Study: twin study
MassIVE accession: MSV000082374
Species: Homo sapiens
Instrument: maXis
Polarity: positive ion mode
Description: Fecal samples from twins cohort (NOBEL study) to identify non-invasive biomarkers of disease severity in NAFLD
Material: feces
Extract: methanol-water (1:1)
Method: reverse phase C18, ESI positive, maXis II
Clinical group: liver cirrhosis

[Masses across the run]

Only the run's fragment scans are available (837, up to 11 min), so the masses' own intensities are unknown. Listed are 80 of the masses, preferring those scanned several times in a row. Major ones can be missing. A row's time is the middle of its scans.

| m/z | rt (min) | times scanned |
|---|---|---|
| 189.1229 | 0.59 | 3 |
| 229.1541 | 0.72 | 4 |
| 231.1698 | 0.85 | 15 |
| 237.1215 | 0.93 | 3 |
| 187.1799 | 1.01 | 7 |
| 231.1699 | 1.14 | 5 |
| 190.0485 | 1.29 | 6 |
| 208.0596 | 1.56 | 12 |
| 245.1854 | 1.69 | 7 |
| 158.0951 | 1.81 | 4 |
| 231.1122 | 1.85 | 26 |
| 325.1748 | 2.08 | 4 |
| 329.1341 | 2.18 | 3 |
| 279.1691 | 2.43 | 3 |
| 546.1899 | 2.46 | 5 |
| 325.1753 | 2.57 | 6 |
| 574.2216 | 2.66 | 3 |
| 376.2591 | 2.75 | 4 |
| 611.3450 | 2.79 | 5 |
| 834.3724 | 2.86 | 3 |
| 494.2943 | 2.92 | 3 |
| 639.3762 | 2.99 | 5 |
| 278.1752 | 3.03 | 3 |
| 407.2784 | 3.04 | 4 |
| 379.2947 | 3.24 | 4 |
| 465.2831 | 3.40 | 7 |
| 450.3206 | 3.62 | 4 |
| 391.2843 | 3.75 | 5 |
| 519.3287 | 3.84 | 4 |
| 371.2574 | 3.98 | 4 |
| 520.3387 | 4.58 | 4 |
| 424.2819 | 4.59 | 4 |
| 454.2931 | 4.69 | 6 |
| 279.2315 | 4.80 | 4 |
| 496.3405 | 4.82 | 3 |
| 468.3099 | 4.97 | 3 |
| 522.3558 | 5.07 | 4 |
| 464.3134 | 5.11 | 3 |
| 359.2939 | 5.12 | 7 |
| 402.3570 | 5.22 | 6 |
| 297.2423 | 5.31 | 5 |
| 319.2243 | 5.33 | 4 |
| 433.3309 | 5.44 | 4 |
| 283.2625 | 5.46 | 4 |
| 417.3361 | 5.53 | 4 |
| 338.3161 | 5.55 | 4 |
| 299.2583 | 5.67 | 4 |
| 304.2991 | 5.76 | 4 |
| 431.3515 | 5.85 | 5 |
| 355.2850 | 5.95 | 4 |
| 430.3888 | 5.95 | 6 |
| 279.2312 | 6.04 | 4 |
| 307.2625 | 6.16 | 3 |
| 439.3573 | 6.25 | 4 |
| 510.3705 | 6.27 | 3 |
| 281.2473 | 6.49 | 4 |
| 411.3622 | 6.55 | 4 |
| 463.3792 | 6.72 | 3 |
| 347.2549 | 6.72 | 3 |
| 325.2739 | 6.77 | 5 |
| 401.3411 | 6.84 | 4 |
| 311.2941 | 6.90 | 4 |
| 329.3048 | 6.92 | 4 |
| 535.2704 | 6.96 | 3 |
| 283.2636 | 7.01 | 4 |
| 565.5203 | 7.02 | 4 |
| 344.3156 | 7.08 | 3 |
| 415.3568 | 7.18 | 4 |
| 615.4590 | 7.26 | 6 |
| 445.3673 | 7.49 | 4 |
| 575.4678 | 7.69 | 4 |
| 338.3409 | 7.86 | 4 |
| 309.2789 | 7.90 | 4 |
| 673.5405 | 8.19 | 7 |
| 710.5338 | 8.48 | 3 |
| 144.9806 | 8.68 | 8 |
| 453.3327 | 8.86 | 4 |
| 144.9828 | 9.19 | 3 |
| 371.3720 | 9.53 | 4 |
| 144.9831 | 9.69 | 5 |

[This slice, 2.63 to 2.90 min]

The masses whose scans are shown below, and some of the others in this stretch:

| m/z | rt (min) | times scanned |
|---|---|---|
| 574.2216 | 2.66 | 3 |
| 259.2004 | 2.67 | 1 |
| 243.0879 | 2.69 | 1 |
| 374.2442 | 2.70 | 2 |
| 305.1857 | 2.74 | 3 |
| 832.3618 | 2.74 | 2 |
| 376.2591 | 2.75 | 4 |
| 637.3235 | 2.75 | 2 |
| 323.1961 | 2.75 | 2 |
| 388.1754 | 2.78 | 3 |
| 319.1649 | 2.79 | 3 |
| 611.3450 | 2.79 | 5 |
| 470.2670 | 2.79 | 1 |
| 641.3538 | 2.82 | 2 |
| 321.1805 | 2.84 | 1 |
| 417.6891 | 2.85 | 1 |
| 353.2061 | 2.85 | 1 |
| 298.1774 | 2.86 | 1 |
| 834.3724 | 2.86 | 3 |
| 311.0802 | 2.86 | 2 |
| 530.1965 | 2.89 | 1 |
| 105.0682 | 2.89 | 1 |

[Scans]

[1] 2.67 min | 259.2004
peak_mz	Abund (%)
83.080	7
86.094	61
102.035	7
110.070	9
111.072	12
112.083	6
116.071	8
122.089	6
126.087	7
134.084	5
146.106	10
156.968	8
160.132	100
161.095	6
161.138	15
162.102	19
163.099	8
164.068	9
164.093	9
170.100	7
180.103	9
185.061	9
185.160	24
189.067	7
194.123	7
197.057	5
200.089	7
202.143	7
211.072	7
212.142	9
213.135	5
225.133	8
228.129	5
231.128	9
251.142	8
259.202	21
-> Composition C13H27N2O3+; not identified further. A better scan would help confirm this.

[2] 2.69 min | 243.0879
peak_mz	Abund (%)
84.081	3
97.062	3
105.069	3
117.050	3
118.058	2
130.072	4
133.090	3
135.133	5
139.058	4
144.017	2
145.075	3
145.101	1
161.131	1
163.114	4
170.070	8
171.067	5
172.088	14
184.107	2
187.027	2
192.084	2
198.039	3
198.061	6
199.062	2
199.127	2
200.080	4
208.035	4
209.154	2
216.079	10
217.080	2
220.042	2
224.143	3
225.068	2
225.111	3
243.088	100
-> Composition C12H11N4O2+; not identified further.

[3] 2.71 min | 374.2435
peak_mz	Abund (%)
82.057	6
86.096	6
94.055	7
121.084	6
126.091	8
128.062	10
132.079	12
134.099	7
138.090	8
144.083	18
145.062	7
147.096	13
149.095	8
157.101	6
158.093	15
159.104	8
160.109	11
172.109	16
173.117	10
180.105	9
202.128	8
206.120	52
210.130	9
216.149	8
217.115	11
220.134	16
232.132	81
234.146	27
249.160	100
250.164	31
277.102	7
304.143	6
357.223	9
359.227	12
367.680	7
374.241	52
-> C21H32N3O3+; most likely C21H31N3O3 as [M+H]+. No structure assigned. A better scan would help confirm this. Confidence 0.79.
Peaks: m/z 86.096 C5H12N+ | m/z 126.091 C7H12NO+ | m/z 138.090 C8H12NO+ | m/z 157.101 C12H13+ | m/z 173.117 C9H17O3+ | m/z 216.149 C13H18N3+ | m/z 220.134 C13H18NO2+ | m/z 232.132 C14H18NO2+ | m/z 249.160 C14H21N2O2+ | m/z 374.241 C21H32N3O3+ precursor

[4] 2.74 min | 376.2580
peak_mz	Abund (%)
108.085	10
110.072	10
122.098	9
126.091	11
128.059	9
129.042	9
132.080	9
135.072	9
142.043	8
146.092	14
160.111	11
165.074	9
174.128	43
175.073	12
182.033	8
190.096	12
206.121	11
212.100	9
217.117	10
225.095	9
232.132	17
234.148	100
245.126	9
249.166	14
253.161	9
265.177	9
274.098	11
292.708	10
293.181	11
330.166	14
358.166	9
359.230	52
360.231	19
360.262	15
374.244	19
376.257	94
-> C21H34N3O3+; most likely C21H33N3O3 as [M+H]+. No structure assigned. A better scan would help confirm this. Confidence 0.72.
Peaks: m/z 126.091 C7H12NO+ | m/z 132.080 C9H10N+ | m/z 146.092 C5H12N3O2+ | m/z 160.111 C11H14N+ | m/z 174.128 C12H16N+ | m/z 175.073 C9H9N3O+• | m/z 190.096 C10H12N3O+ | m/z 232.132 C14H18NO2+ | m/z 234.148 C14H20NO2+ | m/z 359.230 C21H31N2O3+ loss of NH3 | m/z 376.257 C21H34N3O3+ precursor

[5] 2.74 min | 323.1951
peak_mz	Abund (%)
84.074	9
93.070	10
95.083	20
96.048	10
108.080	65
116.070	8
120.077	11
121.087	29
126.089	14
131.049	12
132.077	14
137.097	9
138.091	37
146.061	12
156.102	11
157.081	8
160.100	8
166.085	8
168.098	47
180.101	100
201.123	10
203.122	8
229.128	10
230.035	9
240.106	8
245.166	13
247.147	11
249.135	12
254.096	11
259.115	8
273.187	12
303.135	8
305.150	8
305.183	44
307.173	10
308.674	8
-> Tentative composition C17H27N2O4+. This ion alone may not settle the call. Confidence 0.71.
Peaks: m/z 93.070 C7H9+ | m/z 108.080 C7H10N+ | m/z 116.070 C5H10NO2+ | m/z 131.049 C9H7O+ | m/z 138.091 C8H12NO+ | m/z 156.102 C8H14NO2+ | m/z 166.085 C9H12NO2+ | m/z 180.101 C10H14NO2+ | m/z 201.123 C9H17N2O3+ | m/z 249.135 C14H19NO3+• | m/z 305.183 C17H25N2O3+ loss of H2O

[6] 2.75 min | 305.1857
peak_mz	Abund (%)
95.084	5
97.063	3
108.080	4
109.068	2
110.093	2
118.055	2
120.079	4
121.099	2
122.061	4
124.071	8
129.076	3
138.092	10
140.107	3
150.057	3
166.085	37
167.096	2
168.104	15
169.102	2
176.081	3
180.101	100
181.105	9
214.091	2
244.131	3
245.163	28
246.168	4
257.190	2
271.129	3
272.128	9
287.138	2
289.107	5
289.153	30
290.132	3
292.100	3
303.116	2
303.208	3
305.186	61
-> Composition C17H25N2O3+; not identified further. Confidence 0.98.
Peaks: m/z 166.085 C9H12NO2+ | m/z 180.101 C10H14NO2+ | m/z 245.163 C15H21N2O+ loss of C2H4O2 | m/z 289.153 C16H21N2O3+ loss of CH4 | m/z 305.186 C17H25N2O3+ precursor

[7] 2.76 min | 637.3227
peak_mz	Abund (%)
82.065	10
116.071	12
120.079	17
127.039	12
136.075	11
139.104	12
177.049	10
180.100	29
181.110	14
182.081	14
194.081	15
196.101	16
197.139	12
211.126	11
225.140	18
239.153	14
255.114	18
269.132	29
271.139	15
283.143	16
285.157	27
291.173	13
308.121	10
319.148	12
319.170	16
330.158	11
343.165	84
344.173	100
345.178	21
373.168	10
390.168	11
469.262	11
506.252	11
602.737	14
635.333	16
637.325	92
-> C34H45N4O8+; most likely C17H22N2O4 as [2M+H]+. No structure assigned. This ion alone may not settle the call. Confidence 0.81.
Peaks: m/z 82.065 C5H8N+ | m/z 116.071 C5H10NO2+ | m/z 127.039 C6H7O3+ | m/z 136.075 C8H10NO+ | m/z 180.100 C8H12N4O+• | m/z 181.110 C10H15NO2+• | m/z 182.081 C9H12NO3+ | m/z 194.081 C10H12NO3+ | m/z 197.139 C9H17N4O+ | m/z 239.153 C16H19N2+ | m/z 283.143 C17H19N2O2+ | m/z 291.173 C21H23O+ | m/z 319.170 C22H23O2+ | m/z 330.158 C21H20N3O+ | m/z 343.165 C19H23N2O4+ | m/z 344.173 C22H22N3O+ | m/z 373.168 C15H25N4O7+ | m/z 390.168 C24H24NO4+ | m/z 469.262 C22H37N4O7+ | m/z 506.252 C30H36NO6+ | m/z 637.325 C34H45N4O8+ precursor

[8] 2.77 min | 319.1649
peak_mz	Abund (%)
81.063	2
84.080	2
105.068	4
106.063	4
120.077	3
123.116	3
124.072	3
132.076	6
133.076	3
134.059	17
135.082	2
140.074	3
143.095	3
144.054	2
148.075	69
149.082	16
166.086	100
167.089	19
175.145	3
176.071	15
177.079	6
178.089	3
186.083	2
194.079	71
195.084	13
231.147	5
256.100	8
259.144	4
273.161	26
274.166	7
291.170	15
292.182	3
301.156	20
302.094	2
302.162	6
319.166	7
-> C17H23N2O4+; most likely C17H22N2O4 as [M+H]+. No structure assigned. Confidence 0.94.
Peaks: m/z 134.059 C8H8NO+ | m/z 148.075 C9H10NO+ | m/z 166.086 C9H12NO2+ | m/z 231.147 C14H19N2O+ loss of C3H4O3 | m/z 259.144 C15H19N2O2+ loss of C2H4O2 | m/z 273.161 C16H21N2O2+ loss of CH2O2 | m/z 291.170 C16H23N2O3+ loss of CO | m/z 319.166 C17H23N2O4+ precursor

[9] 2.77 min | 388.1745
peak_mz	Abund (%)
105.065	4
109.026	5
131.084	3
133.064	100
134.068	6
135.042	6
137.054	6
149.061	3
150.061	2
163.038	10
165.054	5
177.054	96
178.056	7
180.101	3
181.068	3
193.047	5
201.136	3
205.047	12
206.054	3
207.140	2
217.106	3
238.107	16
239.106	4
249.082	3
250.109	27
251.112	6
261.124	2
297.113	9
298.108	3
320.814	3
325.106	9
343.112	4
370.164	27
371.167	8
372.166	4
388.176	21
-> Tentative composition C21H26NO6+. Confidence 0.79.
Peaks: m/z 133.064 C9H9O+ | m/z 163.038 C9H7O3+ | m/z 165.054 C9H9O3+ | m/z 177.054 C10H9O3+ | m/z 238.107 C12H16NO4+ | m/z 325.106 C19H17O5+ | m/z 370.164 C21H24NO5+ loss of H2O | m/z 388.176 C21H26NO6+ precursor

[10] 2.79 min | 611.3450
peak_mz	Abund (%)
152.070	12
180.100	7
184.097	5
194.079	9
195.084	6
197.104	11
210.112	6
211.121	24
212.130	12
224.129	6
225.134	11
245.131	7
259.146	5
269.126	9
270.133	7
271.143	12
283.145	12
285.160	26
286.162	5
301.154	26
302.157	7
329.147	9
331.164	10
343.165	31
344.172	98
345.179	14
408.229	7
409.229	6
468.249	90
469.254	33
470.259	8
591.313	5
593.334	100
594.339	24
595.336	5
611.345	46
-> C33H47N4O7+; most likely C33H46N4O7 as [M+H]+. No structure assigned. Confidence 0.94. Class: Tetrapyrroles and derivatives.
Possible structures for C33H46N4O7 [M+H]+ (probability): CCC1C(C=C2NC(Cc3[nH]c(CC4NC(=O)C(C(C)O)=C4C)c(C)c3CCC(=O)O)=C(CCC(=O)O)C2C)NC(=O)C1C 6% | CC=C1C(O)NC(Cc2[nH]c(C=c3[nH]c(=C(O)C4NC(=O)C(C)C4CC)c(C)c3CCC(=O)O)c(CCC(=O)O)c2C)C1C 6% | none of these 88%
Peaks: m/z 152.070 C8H10NO2+ | m/z 180.100 C10H14NO2+ | m/z 197.104 C10H15NO3+• | m/z 210.112 C11H16NO3+ | m/z 211.121 C14H15N2+ | m/z 212.130 C14H16N2+• | m/z 225.134 C10H17N4O2+ | m/z 245.131 C19H17+ | m/z 259.146 C20H19+ | m/z 269.126 C16H17N2O2+ | m/z 270.133 C13H20NO5+ | m/z 271.143 C16H19N2O2+ | m/z 285.160 C17H21N2O2+ | m/z 301.154 C17H21N2O3+ | m/z 329.147 C18H21N2O4+ | m/z 331.164 C18H23N2O4+ | m/z 343.165 C19H23N2O4+ | m/z 344.172 C19H24N2O4+• | m/z 345.179 C19H25N2O4+ | m/z 408.229 C24H30N3O3+ | m/z 593.334 C33H45N4O6+ loss of H2O | m/z 611.345 C33H47N4O7+ precursor

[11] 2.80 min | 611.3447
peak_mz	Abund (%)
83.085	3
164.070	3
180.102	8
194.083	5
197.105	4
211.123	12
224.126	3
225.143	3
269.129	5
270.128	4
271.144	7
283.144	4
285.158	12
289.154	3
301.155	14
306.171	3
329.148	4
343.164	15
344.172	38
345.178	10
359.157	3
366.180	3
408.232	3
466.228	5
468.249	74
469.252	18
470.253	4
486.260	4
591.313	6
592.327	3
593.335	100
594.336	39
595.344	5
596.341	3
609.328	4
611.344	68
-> C33H47N4O7+; most likely C33H46N4O7 as [M+H]+. No structure assigned. Confidence 0.97. Class: Tetrapyrroles and derivatives.
Peaks: m/z 180.102 C10H14NO2+ | m/z 211.123 C14H15N2+ | m/z 269.129 C16H17N2O2+ | m/z 271.144 C16H19N2O2+ | m/z 283.144 C17H19N2O2+ | m/z 285.158 C17H21N2O2+ | m/z 301.155 C17H21N2O3+ | m/z 329.148 C18H21N2O4+ | m/z 343.164 C19H23N2O4+ | m/z 344.172 C19H24N2O4+• | m/z 611.344 C33H47N4O7+ precursor

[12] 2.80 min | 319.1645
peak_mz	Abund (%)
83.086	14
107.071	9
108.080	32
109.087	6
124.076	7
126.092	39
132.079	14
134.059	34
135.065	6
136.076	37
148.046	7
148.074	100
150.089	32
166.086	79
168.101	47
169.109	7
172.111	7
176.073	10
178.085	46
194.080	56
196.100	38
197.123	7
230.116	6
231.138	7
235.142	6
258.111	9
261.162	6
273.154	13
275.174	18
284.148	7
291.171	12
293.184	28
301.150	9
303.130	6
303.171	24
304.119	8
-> C17H23N2O4+; most likely C17H22N2O4 as [M+H]+. No structure assigned. Confidence 0.79.
Peaks: m/z 83.086 C6H11+ | m/z 108.080 C7H10N+ | m/z 124.076 C7H10NO+ | m/z 126.092 C7H12NO+ | m/z 132.079 C9H10N+ | m/z 134.059 C8H8NO+ | m/z 136.076 C8H10NO+ | m/z 166.086 C9H12NO2+ | m/z 168.101 C9H14NO2+ | m/z 172.111 C12H14N+ | m/z 178.085 C10H12NO2+ | m/z 194.080 C10H12NO3+ | m/z 196.100 C13H12N2+• | m/z 230.116 C14H16NO2+ loss of C3H7NO2 | m/z 231.138 C15H19O2+ loss of C2H4N2O2 | m/z 235.142 C13H19N2O2+ loss of C4H4O2 | m/z 258.111 C15H16NO3+ loss of C2H7NO | m/z 275.174 C16H23N2O2+ loss of CO2 | m/z 291.171 C16H23N2O3+ loss of CO

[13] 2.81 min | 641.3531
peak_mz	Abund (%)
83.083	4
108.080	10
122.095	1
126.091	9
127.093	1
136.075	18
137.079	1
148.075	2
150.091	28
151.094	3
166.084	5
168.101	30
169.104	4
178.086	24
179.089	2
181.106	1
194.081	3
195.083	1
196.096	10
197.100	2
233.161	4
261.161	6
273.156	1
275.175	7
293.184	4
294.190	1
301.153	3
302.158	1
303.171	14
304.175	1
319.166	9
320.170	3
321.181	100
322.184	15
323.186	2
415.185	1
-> C34H49N4O8+; most likely C17H24N2O4 as [2M+H]+. No structure assigned. This ion alone may not settle the call. Confidence 0.76.
Peaks: m/z 108.080 C7H10N+ | m/z 126.091 C7H12NO+ | m/z 136.075 C8H10NO+ | m/z 150.091 C9H12NO+ | m/z 168.101 C9H14NO2+ | m/z 178.086 C10H12NO2+ | m/z 196.096 C10H14NO3+ | m/z 233.161 C9H21N4O3+ | m/z 261.161 C20H21+ | m/z 275.175 C16H23N2O2+ | m/z 303.171 C17H23N2O3+ | m/z 321.181 C17H25N2O4+

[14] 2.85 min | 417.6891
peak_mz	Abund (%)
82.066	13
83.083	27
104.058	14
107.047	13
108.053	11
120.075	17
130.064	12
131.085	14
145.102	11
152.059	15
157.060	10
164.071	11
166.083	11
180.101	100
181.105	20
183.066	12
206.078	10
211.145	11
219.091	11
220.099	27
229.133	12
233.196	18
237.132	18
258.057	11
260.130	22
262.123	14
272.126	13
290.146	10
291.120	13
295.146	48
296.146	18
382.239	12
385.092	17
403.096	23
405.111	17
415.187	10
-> Small ions: 157.060 C6H9N2O3+, 131.085 C10H11+, 130.064 C9H8N+, 82.066 C5H8N+. No formula scored well. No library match.

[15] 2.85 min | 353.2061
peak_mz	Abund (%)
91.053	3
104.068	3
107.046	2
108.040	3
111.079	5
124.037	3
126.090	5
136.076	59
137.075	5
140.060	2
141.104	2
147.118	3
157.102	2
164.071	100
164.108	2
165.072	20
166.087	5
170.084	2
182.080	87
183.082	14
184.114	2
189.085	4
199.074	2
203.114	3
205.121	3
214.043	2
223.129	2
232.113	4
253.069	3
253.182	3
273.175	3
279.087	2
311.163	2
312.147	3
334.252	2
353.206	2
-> Tentative composition C18H29N2O5+. Confidence 0.71.
Peaks: m/z 111.079 C7H11O+ | m/z 126.090 C7H12NO+ | m/z 136.076 C8H10NO+ | m/z 164.071 C9H10NO2+ | m/z 166.087 C9H12NO2+ | m/z 182.080 C9H12NO3+ | m/z 189.085 C7H13N2O4+ | m/z 353.206 C18H29N2O5+ precursor

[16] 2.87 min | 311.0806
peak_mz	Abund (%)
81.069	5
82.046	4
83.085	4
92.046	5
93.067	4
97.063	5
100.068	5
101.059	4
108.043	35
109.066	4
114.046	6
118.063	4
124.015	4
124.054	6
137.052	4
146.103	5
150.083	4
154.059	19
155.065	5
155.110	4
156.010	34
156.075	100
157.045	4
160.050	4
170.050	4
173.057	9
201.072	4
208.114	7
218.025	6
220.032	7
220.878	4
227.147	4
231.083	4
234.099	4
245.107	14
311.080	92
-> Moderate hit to Sulfadimethoxine, COc1cc(NS(=O)(=O)c2ccc(N)cc2)nc(OC)n1; C12H14N4O4S as [M+H]+. The formula is firmer than the structure. The isomer Sulfadoxine (COc1ncnc(NS(=O)(=O)c2ccc(N)cc2)c1OC) fits about as well. Belongs to Benzenoids > Benzene and substituted derivatives.
Peaks: m/z 108.043 C4H4N4+• | m/z 156.010 C6H6NO2S+ | m/z 156.075 C6H10N3O2+ | m/z 311.080 C12H15N4O4S+ precursor

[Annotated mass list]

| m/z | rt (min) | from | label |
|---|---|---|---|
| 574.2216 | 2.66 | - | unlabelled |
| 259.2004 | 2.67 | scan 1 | probably C13H27N2O3+ |
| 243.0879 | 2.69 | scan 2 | probably C12H11N4O2+ |
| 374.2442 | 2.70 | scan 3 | probably C21H31N3O3 [M+H]+ |
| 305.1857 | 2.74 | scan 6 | C17H25N2O3+ |
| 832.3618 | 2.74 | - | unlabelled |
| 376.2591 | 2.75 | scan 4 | probably C21H33N3O3 [M+H]+ |
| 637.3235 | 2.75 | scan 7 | probably C17H22N2O4 [2M+H]+ |
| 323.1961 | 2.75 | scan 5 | tentatively C17H27N2O4+ |
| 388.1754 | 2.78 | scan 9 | tentatively C21H26NO6+ |
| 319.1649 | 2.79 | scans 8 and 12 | probably C17H22N2O4 [M+H]+ |
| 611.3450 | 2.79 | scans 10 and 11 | probably C33H46N4O7 [M+H]+ |
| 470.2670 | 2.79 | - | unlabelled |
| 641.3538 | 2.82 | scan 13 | probably C17H24N2O4 [2M+H]+ |
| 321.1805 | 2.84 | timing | probably [M+H]+ of the molecule that gives 641.3538 (C17H24N2O4) |
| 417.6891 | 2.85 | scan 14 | unlabelled |
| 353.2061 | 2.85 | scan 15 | tentatively C18H29N2O5+ |
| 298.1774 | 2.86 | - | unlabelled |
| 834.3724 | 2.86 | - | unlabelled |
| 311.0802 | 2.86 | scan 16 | tentatively Sulfadimethoxine or an isomer, C12H14N4O4S [M+H]+, often an added standard |
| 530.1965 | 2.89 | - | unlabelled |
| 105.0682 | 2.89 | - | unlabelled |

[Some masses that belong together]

- At 2.82 min, 2 masses probably come from one molecule, C17H24N2O4: 641.3538 [2M+H]+ and 321.1805 [M+H]+.